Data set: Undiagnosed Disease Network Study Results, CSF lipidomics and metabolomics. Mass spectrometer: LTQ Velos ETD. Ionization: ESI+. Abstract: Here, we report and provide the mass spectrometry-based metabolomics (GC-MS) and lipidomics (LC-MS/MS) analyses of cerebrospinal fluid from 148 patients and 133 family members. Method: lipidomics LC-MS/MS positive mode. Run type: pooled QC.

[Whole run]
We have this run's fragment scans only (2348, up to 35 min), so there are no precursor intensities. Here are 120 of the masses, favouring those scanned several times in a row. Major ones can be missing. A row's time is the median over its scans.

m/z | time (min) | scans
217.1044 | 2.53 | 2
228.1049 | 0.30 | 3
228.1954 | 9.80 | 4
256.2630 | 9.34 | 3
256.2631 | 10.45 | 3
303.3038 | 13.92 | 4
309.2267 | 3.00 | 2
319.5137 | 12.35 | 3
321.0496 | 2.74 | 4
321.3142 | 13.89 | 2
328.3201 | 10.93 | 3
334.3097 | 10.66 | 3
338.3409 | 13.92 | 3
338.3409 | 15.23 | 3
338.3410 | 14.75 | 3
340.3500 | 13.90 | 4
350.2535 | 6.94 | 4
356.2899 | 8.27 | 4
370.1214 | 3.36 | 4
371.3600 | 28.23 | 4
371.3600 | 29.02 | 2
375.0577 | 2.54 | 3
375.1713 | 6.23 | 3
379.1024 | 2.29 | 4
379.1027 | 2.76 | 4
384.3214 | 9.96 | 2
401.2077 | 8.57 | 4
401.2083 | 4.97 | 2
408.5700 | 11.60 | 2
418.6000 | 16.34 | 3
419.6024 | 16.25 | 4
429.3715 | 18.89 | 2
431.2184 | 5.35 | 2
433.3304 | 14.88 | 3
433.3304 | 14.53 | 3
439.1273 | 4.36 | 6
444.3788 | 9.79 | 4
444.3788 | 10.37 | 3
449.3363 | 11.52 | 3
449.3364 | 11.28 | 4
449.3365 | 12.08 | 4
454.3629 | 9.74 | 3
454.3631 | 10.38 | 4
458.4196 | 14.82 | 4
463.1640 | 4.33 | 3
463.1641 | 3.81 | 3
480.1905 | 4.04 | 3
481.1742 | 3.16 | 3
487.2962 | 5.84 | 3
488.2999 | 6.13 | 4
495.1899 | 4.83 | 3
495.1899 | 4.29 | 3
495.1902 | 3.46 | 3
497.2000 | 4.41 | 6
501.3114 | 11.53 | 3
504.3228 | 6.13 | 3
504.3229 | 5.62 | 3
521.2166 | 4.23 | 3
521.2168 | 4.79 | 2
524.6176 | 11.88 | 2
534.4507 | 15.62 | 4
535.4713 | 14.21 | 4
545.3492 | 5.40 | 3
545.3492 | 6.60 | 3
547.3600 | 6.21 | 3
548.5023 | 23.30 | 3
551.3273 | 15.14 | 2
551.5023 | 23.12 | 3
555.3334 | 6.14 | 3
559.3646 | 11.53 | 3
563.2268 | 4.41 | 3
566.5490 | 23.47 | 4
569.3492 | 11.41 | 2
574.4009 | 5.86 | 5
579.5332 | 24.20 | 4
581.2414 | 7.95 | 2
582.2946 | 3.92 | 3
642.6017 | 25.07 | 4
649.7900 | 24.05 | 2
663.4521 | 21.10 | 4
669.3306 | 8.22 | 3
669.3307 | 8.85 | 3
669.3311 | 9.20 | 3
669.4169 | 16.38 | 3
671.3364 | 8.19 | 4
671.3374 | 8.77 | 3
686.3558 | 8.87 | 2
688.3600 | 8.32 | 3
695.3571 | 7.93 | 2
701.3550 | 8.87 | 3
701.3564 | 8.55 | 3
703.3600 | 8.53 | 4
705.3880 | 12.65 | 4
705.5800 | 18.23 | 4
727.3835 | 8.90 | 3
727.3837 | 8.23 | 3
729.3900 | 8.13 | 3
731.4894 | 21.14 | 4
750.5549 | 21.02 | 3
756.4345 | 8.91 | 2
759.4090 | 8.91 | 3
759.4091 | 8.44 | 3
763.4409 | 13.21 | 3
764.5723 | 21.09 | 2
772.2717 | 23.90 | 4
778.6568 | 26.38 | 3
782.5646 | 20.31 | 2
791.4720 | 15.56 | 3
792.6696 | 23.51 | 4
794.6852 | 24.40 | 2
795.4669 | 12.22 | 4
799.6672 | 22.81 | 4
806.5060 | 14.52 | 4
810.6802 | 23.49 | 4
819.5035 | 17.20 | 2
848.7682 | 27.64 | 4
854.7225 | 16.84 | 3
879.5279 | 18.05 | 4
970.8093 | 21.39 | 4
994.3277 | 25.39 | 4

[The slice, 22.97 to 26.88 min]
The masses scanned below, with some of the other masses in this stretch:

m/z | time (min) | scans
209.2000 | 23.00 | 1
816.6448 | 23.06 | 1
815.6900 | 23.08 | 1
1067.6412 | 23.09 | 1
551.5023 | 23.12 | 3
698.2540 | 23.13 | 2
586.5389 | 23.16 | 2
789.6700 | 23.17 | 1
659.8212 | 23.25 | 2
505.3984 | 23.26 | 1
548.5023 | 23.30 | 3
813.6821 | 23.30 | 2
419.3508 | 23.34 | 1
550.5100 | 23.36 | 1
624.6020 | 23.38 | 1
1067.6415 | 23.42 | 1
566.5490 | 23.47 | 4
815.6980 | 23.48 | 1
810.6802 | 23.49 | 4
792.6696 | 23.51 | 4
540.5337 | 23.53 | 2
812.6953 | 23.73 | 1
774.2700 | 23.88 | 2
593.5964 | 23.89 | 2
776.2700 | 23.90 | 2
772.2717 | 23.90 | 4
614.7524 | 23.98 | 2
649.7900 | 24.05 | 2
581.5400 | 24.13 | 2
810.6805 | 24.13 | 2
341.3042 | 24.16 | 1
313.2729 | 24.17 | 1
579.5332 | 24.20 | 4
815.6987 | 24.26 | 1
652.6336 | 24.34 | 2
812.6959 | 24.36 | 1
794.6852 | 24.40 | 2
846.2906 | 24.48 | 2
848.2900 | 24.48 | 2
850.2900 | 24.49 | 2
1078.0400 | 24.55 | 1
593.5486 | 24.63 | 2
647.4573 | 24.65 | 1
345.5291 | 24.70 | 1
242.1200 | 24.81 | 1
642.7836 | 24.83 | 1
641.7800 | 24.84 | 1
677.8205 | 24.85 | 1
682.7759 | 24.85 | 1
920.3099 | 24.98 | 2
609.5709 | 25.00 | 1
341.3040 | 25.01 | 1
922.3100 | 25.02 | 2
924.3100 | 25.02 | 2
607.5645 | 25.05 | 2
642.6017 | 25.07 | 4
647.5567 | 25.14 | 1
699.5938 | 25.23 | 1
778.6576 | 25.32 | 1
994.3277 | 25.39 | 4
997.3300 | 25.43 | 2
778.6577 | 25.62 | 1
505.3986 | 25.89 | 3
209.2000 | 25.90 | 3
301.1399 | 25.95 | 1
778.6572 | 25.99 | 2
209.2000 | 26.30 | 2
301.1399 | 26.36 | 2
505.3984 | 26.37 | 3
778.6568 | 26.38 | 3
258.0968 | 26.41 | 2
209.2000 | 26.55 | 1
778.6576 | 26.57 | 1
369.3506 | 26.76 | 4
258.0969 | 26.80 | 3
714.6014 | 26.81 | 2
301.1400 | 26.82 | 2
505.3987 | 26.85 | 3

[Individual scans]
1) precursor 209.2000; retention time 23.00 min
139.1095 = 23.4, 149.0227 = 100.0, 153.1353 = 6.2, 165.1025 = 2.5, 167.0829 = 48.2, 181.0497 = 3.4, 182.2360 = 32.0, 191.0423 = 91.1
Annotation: Best ion formula, uncertain: C13H25N2+. This scan alone may not settle the call. Some main peaks are unassigned, so the spectrum may be mixed.

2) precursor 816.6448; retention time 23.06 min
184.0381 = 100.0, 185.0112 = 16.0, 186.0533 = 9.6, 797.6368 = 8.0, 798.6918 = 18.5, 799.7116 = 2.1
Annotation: Best ion formula, uncertain: C46H91NO8P+. This scan alone may not settle the call.

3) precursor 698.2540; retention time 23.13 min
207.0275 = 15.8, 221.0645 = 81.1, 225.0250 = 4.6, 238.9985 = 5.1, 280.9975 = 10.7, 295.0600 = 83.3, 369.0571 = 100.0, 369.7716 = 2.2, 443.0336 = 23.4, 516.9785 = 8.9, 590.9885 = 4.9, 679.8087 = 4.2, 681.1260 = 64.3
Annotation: Likely siloxane background ion. This scan alone may not settle the call. (p = 0.93)

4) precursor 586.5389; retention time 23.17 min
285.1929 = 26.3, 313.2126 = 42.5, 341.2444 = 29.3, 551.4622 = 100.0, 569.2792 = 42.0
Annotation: Composition C35H72NO5+; not identified further. This scan alone may not settle the call. Some main peaks are unassigned, so the spectrum may be mixed.

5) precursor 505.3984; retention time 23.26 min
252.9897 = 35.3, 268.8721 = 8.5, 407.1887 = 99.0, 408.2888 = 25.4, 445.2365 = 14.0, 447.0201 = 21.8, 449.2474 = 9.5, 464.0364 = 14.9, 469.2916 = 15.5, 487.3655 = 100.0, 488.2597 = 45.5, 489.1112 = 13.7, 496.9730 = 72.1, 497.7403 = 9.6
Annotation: Best ion formula, uncertain: C30H53N2O4+. This scan alone may not settle the call.

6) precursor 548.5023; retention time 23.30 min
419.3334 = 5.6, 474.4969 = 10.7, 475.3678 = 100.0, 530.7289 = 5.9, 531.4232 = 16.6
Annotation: Composition C35H66NO3+; not identified further. This scan alone may not settle the call. Some main peaks are unassigned, so the spectrum may be mixed.

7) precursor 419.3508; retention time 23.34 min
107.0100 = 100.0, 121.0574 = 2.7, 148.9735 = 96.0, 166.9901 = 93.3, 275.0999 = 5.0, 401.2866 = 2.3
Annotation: Best ion formula, uncertain: C27H47O3+. This scan alone may not settle the call. Some main peaks are unassigned, so the spectrum may be mixed.

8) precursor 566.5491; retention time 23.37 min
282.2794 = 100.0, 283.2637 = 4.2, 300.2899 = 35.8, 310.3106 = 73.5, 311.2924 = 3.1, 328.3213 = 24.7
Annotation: Ion C36H72NO3+, likely [M+H]+ of C36H71NO3; structure open. (p = 0.99). Class: Fatty Acyls.
Peak formulas, by exact mass: 328.3213 C20H42NO2+; 310.3106 C20H40NO+; 300.2899 C18H38NO2+; 283.2637 C18H35O2+; 282.2794 C18H36NO+
Candidates for C36H71NO3 [M+H]+, with the chance of each: N-hexadecanoyl-N-(2-hydroxyethyl)octadecanamide, CCCCCCCCCCCCCCCCCC(=O)N(CCO)C(=O)CCCCCCCCCCCCCCC, p=6%; CCCCCCCCCCCCCCCCCC(=O)NCCOC(=O)CCCCCCCCCCCCCCC (in silico), p=3%; CCCCCCCCCCCCCCCCCC(=O)OCCNC(=O)CCCCCCCCCCCCCCC (in silico), p=3%; something else, p=88%

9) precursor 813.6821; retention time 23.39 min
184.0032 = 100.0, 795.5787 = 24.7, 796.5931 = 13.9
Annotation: Best ion formula, uncertain: C47H94N2O6P+.

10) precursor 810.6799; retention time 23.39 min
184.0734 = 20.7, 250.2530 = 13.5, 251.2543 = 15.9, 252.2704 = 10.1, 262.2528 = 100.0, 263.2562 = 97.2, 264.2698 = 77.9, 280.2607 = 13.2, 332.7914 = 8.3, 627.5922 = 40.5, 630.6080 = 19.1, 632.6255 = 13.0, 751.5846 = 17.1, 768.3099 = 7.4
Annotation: Level 3: HexCer 42:2;O2 | C48H91NO8 | [M+H]+. Sum composition; the individual chains are not resolved.
Peak formulas, by exact mass: 632.6255 C46H80+•; 630.6080 C46H78+•; 627.5922 C39H79O5+; 262.2528 C18H32N+; 250.2530 C17H32N+

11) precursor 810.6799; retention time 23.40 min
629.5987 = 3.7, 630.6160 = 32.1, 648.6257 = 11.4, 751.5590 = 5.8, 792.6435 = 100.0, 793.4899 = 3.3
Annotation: Best ion formula, uncertain: C48H92NO8+.

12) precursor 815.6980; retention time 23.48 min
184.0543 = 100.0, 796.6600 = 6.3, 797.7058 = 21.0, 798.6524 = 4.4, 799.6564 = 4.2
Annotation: Composition C47H96N2O6P+; not identified further. This scan alone may not settle the call. Some main peaks are unassigned, so the spectrum may be mixed.

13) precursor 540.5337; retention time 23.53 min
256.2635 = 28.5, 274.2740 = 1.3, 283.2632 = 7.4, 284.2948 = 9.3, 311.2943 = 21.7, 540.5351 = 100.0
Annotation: Composition C34H70NO3+; not identified further. (p = 0.99).
Peak formulas, by exact mass: 540.5351 precursor; 311.2943 C20H39O2+; 284.2948 C18H38NO+; 283.2632 C18H35O2+; 274.2740 C16H36NO2+; 256.2635 C16H34NO+

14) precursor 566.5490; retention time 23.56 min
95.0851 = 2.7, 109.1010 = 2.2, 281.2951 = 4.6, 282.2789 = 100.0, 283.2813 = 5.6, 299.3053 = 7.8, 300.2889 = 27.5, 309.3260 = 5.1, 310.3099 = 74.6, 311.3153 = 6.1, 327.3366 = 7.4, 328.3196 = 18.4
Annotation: Ion C36H72NO3+, likely [M+H]+ of C36H71NO3; structure open. (p = 0.98). Class: Fatty Acyls.
Peak formulas, by exact mass: 310.3099 C20H40NO+; 300.2889 C18H38NO2+; 282.2789 C18H36NO+
Candidates for C36H71NO3 [M+H]+, with the chance of each: N-hexadecanoyl-N-(2-hydroxyethyl)octadecanamide, CCCCCCCCCCCCCCCCCC(=O)N(CCO)C(=O)CCCCCCCCCCCCCCC, p=6%; CCCCCCCCCCCCCCCCCC(=O)NCCOC(=O)CCCCCCCCCCCCCCC (in silico), p=3%; CCCCCCCCCCCCCCCCCC(=O)OCCNC(=O)CCCCCCCCCCCCCCC (in silico), p=3%; something else, p=88%

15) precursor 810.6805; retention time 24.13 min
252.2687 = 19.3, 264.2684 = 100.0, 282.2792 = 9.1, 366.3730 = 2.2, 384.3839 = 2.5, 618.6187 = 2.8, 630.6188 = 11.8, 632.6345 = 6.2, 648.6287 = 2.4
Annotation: Level 3: HexCer 18:1;O2/24:1 | C48H91NO8 | [M+H]+. Double-bond positions are not determined.
Peak formulas, by exact mass: 632.6345 C42H82NO2+; 630.6188 C42H80NO2+; 282.2792 C18H36NO+; 264.2684 C18H34N+; 252.2687 C17H34N+

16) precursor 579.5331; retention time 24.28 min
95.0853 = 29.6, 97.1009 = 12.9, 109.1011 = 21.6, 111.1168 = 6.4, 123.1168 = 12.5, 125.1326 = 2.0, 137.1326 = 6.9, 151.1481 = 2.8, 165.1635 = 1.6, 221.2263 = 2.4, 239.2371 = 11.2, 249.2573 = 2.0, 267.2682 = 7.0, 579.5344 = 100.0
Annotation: Composition C37H71O4+; not identified further. (p = 1.00). Class: Glycerolipids.
Peak formulas, by exact mass: 579.5344 precursor; 267.2682 C18H35O+; 249.2573 C18H33+; 239.2371 C16H31O+; 221.2263 C16H29+; 165.1635 C12H21+; 151.1481 C11H19+; 137.1326 C10H17+; 125.1326 C9H17+; 123.1168 C9H15+; 111.1168 C8H15+; 109.1011 C8H13+; 97.1009 C7H13+; 95.0853 C7H11+

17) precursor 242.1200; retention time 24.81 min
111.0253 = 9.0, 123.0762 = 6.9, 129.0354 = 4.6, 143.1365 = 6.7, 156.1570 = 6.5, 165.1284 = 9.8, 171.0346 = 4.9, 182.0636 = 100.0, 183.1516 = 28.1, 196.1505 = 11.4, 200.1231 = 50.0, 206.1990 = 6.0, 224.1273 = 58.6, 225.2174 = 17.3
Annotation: Best ion formula, uncertain: C12H20NO2S+. (p = 0.59).
Peak formulas, by exact mass: 182.0636 C9H12NOS+ (loss of C3H8O); 111.0253 C6H7S+

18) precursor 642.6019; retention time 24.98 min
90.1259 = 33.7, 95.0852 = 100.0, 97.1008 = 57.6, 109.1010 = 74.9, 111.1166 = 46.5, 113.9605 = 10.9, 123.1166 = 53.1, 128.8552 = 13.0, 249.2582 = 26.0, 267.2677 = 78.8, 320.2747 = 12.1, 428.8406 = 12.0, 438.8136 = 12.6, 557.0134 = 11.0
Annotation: Composition C39H80NO5+; not identified further. (p = 1.00). Class: Glycerolipids.
Peak formulas, by exact mass: 267.2677 C18H35O+; 249.2582 C18H33+; 123.1166 C9H15+; 111.1166 C8H15+; 109.1010 C8H13+; 97.1008 C7H13+; 95.0852 C7H11+

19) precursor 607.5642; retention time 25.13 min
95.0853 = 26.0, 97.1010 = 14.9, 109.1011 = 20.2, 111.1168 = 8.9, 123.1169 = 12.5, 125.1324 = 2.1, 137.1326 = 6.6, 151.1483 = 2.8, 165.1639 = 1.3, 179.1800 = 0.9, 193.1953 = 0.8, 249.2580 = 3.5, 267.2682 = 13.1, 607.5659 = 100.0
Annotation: Composition C39H75O4+; not identified further. (p = 1.00). Class: Glycerolipids.
Peak formulas, by exact mass: 607.5659 precursor; 267.2682 C18H35O+; 249.2580 C18H33+; 165.1639 C12H21+; 151.1483 C11H19+; 137.1326 C10H17+; 125.1324 C9H17+; 123.1169 C9H15+; 111.1168 C8H15+; 109.1011 C8H13+; 97.1010 C7H13+; 95.0853 C7H11+

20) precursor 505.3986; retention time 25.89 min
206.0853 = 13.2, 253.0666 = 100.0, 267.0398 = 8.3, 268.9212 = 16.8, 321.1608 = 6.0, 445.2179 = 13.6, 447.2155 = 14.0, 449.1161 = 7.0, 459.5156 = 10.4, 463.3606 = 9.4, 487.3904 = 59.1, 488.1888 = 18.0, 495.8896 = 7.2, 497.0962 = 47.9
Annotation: Best ion formula, uncertain: C30H53N2O4+.

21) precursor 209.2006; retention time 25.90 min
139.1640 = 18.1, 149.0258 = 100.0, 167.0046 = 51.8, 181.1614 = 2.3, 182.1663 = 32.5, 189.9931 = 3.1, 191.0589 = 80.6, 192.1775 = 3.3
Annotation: Composition C13H25N2+; not identified further. This scan alone may not settle the call. Some main peaks are unassigned, so the spectrum may be mixed.

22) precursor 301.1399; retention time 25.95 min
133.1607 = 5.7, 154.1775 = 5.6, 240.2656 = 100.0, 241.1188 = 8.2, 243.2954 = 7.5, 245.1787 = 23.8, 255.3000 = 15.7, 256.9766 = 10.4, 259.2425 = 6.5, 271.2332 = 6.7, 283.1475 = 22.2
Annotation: Composition C16H22NaO4+; not identified further. This ion alone may not settle the call.

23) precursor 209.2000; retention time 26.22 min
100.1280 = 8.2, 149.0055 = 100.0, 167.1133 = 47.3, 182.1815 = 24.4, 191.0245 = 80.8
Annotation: Best ion formula, uncertain: C13H25N2+. This scan alone may not settle the call. Some main peaks are unassigned, so the spectrum may be mixed.

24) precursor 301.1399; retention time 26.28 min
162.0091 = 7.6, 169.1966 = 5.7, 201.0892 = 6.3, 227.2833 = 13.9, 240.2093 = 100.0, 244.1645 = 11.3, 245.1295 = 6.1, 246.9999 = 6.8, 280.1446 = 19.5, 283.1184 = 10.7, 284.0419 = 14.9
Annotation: Best ion formula, uncertain: C16H22NaO4+. This scan alone may not settle the call.

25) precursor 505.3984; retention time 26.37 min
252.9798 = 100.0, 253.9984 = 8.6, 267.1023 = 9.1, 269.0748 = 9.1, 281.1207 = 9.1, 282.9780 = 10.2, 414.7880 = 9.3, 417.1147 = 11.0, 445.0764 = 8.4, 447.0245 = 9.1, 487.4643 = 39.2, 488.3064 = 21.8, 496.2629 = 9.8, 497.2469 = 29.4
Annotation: Best ion formula, uncertain: C30H53N2O4+. This scan alone may not settle the call.

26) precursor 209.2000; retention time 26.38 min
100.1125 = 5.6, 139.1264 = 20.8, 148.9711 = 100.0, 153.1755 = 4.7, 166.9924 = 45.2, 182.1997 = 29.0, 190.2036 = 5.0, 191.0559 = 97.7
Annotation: Composition C13H25N2+; not identified further. This scan alone may not settle the call. Some main peaks are unassigned, so the spectrum may be mixed.

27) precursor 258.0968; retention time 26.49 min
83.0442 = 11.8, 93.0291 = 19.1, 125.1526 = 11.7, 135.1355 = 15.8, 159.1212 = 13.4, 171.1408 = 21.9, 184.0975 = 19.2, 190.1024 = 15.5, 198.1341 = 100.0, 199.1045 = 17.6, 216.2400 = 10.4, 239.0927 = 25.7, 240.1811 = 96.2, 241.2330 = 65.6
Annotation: Mass differences fit C2H2O3 to 184.0975. No confident formula. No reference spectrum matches.

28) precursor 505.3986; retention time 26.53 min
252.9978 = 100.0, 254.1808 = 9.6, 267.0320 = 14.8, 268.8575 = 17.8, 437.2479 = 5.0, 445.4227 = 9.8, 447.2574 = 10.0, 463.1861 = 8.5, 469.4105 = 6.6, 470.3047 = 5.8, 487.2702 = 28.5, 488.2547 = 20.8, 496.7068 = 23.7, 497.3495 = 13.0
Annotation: Best ion formula, uncertain: C30H53N2O4+. This scan alone may not settle the call. Some main peaks are unassigned, so the spectrum may be mixed.

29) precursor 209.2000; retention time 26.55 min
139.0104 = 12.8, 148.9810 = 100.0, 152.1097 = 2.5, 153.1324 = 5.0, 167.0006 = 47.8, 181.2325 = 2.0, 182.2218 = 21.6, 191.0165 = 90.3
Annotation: Best ion formula, uncertain: C13H25N2+. This scan alone may not settle the call. Some main peaks are unassigned, so the spectrum may be mixed.

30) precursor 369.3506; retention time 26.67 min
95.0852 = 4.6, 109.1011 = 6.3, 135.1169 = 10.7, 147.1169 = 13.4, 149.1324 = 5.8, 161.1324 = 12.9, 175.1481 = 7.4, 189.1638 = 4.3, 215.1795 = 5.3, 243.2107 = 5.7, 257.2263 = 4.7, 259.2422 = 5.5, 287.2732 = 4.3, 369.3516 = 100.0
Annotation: Composition C27H45+; not identified further. (p = 1.00). Class: Steroids and steroid derivatives.
Peak formulas, by exact mass: 369.3516 precursor; 287.2732 C21H35+ (loss of C6H10); 259.2422 C19H31+; 257.2263 C19H29+; 243.2107 C18H27+; 215.1795 C16H23+; 189.1638 C14H21+; 175.1481 C13H19+; 161.1324 C12H17+; 149.1324 C11H17+; 147.1169 C11H15+; 135.1169 C10H15+; 109.1011 C8H13+; 95.0852 C7H11+

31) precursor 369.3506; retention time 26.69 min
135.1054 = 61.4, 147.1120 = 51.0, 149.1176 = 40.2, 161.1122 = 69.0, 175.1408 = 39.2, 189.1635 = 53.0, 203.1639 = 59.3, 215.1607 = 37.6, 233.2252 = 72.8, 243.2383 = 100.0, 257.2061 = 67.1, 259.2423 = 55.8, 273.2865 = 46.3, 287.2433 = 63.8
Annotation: Composition C27H45+; not identified further. This scan alone may not settle the call. Some main peaks are unassigned, so the spectrum may be mixed.

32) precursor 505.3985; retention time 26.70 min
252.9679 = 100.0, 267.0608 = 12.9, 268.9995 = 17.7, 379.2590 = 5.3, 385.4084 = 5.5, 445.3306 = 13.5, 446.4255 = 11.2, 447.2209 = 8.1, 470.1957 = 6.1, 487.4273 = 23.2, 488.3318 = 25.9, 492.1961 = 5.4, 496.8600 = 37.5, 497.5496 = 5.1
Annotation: Best ion formula, uncertain: C30H53N2O4+. This scan alone may not settle the call. Some main peaks are unassigned, so the spectrum may be mixed.

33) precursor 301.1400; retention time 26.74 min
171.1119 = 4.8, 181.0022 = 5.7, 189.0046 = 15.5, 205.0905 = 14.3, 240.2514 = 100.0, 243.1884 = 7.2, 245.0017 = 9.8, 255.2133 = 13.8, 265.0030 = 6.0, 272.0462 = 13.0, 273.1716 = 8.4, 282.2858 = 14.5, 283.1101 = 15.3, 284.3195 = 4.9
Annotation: Best ion formula, uncertain: C16H22NaO4+. This ion alone may not settle the call.

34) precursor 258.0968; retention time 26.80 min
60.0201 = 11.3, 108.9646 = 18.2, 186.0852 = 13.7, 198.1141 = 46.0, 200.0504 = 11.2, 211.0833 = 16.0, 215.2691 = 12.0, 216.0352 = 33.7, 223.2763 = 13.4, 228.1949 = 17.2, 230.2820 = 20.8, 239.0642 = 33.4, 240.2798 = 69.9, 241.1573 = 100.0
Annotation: No confident formula. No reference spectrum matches.

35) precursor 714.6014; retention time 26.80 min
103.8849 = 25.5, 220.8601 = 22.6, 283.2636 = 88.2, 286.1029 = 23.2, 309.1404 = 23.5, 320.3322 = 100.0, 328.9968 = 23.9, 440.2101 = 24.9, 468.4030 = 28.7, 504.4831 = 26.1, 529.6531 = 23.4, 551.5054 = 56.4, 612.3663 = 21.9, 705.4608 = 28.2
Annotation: Best ion formula, uncertain: C45H80NO5+.

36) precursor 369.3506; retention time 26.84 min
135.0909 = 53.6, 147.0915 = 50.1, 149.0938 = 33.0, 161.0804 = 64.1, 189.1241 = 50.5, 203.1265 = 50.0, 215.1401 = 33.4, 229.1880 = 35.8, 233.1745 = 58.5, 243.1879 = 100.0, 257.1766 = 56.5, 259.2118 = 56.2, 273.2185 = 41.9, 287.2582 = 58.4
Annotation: Best ion formula, uncertain: C27H45+. This scan alone may not settle the call. Some main peaks are unassigned, so the spectrum may be mixed.

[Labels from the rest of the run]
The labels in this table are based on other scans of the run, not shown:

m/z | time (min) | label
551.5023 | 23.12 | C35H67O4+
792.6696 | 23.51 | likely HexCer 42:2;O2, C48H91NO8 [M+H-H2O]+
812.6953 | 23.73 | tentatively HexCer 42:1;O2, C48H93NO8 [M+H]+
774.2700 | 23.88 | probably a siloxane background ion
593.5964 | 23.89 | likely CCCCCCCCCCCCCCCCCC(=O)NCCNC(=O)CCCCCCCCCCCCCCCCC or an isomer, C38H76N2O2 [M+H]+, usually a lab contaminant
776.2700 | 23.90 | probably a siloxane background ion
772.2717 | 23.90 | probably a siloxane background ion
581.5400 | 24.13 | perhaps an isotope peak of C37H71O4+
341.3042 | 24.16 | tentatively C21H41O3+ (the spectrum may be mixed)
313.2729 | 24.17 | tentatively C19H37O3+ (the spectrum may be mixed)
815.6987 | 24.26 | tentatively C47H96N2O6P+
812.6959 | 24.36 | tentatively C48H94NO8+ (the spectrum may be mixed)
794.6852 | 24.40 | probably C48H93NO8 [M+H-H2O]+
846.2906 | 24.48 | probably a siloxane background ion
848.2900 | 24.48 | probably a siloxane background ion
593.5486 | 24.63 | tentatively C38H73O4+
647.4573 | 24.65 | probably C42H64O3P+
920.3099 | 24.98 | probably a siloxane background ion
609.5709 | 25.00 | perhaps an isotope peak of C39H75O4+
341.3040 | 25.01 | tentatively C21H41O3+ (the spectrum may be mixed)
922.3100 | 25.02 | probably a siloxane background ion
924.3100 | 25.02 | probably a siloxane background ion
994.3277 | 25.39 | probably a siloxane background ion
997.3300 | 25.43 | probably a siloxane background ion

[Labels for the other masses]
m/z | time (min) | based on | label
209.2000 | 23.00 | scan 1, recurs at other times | tentatively C13H25N2+ (the spectrum may be mixed) (perhaps background, or a peak's tail)
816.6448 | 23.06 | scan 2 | tentatively C46H91NO8P+
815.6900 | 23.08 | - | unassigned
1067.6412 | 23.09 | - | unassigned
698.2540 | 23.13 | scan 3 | probably a siloxane background ion
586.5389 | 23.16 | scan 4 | probably C35H72NO5+ (the spectrum may be mixed)
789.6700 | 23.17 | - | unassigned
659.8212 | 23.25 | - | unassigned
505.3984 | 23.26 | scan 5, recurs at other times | tentatively C30H53N2O4+ (perhaps background, or a peak's tail)
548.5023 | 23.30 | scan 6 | probably C35H66NO3+ (the spectrum may be mixed)
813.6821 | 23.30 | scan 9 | tentatively C47H94N2O6P+
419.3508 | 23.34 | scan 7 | tentatively C27H47O3+ (the spectrum may be mixed)
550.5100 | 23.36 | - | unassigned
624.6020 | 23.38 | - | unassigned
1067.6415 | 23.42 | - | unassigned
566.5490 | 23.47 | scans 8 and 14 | probably C36H71NO3 [M+H]+
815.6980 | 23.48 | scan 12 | probably C47H96N2O6P+ (the spectrum may be mixed)
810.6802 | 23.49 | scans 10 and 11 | HexCer 42:2;O2, C48H91NO8 [M+H]+
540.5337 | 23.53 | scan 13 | C34H70NO3+
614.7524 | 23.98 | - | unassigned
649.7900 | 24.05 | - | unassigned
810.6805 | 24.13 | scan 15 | HexCer 18:1;O2/24:1, C48H91NO8 [M+H]+
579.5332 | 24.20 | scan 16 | C37H71O4+
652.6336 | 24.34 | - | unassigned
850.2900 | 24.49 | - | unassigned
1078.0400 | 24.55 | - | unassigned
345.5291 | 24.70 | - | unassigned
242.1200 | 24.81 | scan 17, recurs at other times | tentatively C12H20NO2S+ (perhaps background, or a peak's tail)
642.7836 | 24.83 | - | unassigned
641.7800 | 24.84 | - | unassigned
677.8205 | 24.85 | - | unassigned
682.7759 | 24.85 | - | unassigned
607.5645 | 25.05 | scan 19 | C39H75O4+
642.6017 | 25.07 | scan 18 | C39H80NO5+
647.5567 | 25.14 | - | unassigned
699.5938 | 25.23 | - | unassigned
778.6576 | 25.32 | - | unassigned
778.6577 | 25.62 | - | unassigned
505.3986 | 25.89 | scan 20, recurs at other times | tentatively C30H53N2O4+ (perhaps background, or a peak's tail)
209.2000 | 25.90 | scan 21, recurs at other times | probably C13H25N2+ (the spectrum may be mixed) (perhaps background, or a peak's tail)
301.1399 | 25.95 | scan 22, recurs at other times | probably C16H22NaO4+ (perhaps background, or a peak's tail)
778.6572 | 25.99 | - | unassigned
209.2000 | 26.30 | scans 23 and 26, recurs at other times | tentatively C13H25N2+ (the spectrum may be mixed) (perhaps background, or a peak's tail)
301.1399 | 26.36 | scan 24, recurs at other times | tentatively C16H22NaO4+ (perhaps background, or a peak's tail)
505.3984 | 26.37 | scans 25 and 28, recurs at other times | tentatively C30H53N2O4+ (perhaps background, or a peak's tail)
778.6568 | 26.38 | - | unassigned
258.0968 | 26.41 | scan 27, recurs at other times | unassigned (perhaps background, or a peak's tail)
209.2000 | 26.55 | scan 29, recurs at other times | tentatively C13H25N2+ (the spectrum may be mixed) (perhaps background, or a peak's tail)
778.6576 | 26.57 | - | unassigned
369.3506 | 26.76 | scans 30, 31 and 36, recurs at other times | C27H45+ (perhaps background, or a peak's tail)
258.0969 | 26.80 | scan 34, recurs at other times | unassigned (perhaps background, or a peak's tail)
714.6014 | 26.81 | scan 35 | tentatively C45H80NO5+
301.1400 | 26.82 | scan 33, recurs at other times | tentatively C16H22NaO4+ (perhaps background, or a peak's tail)
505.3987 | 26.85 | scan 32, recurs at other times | tentatively C30H53N2O4+ (the spectrum may be mixed) (perhaps background, or a peak's tail)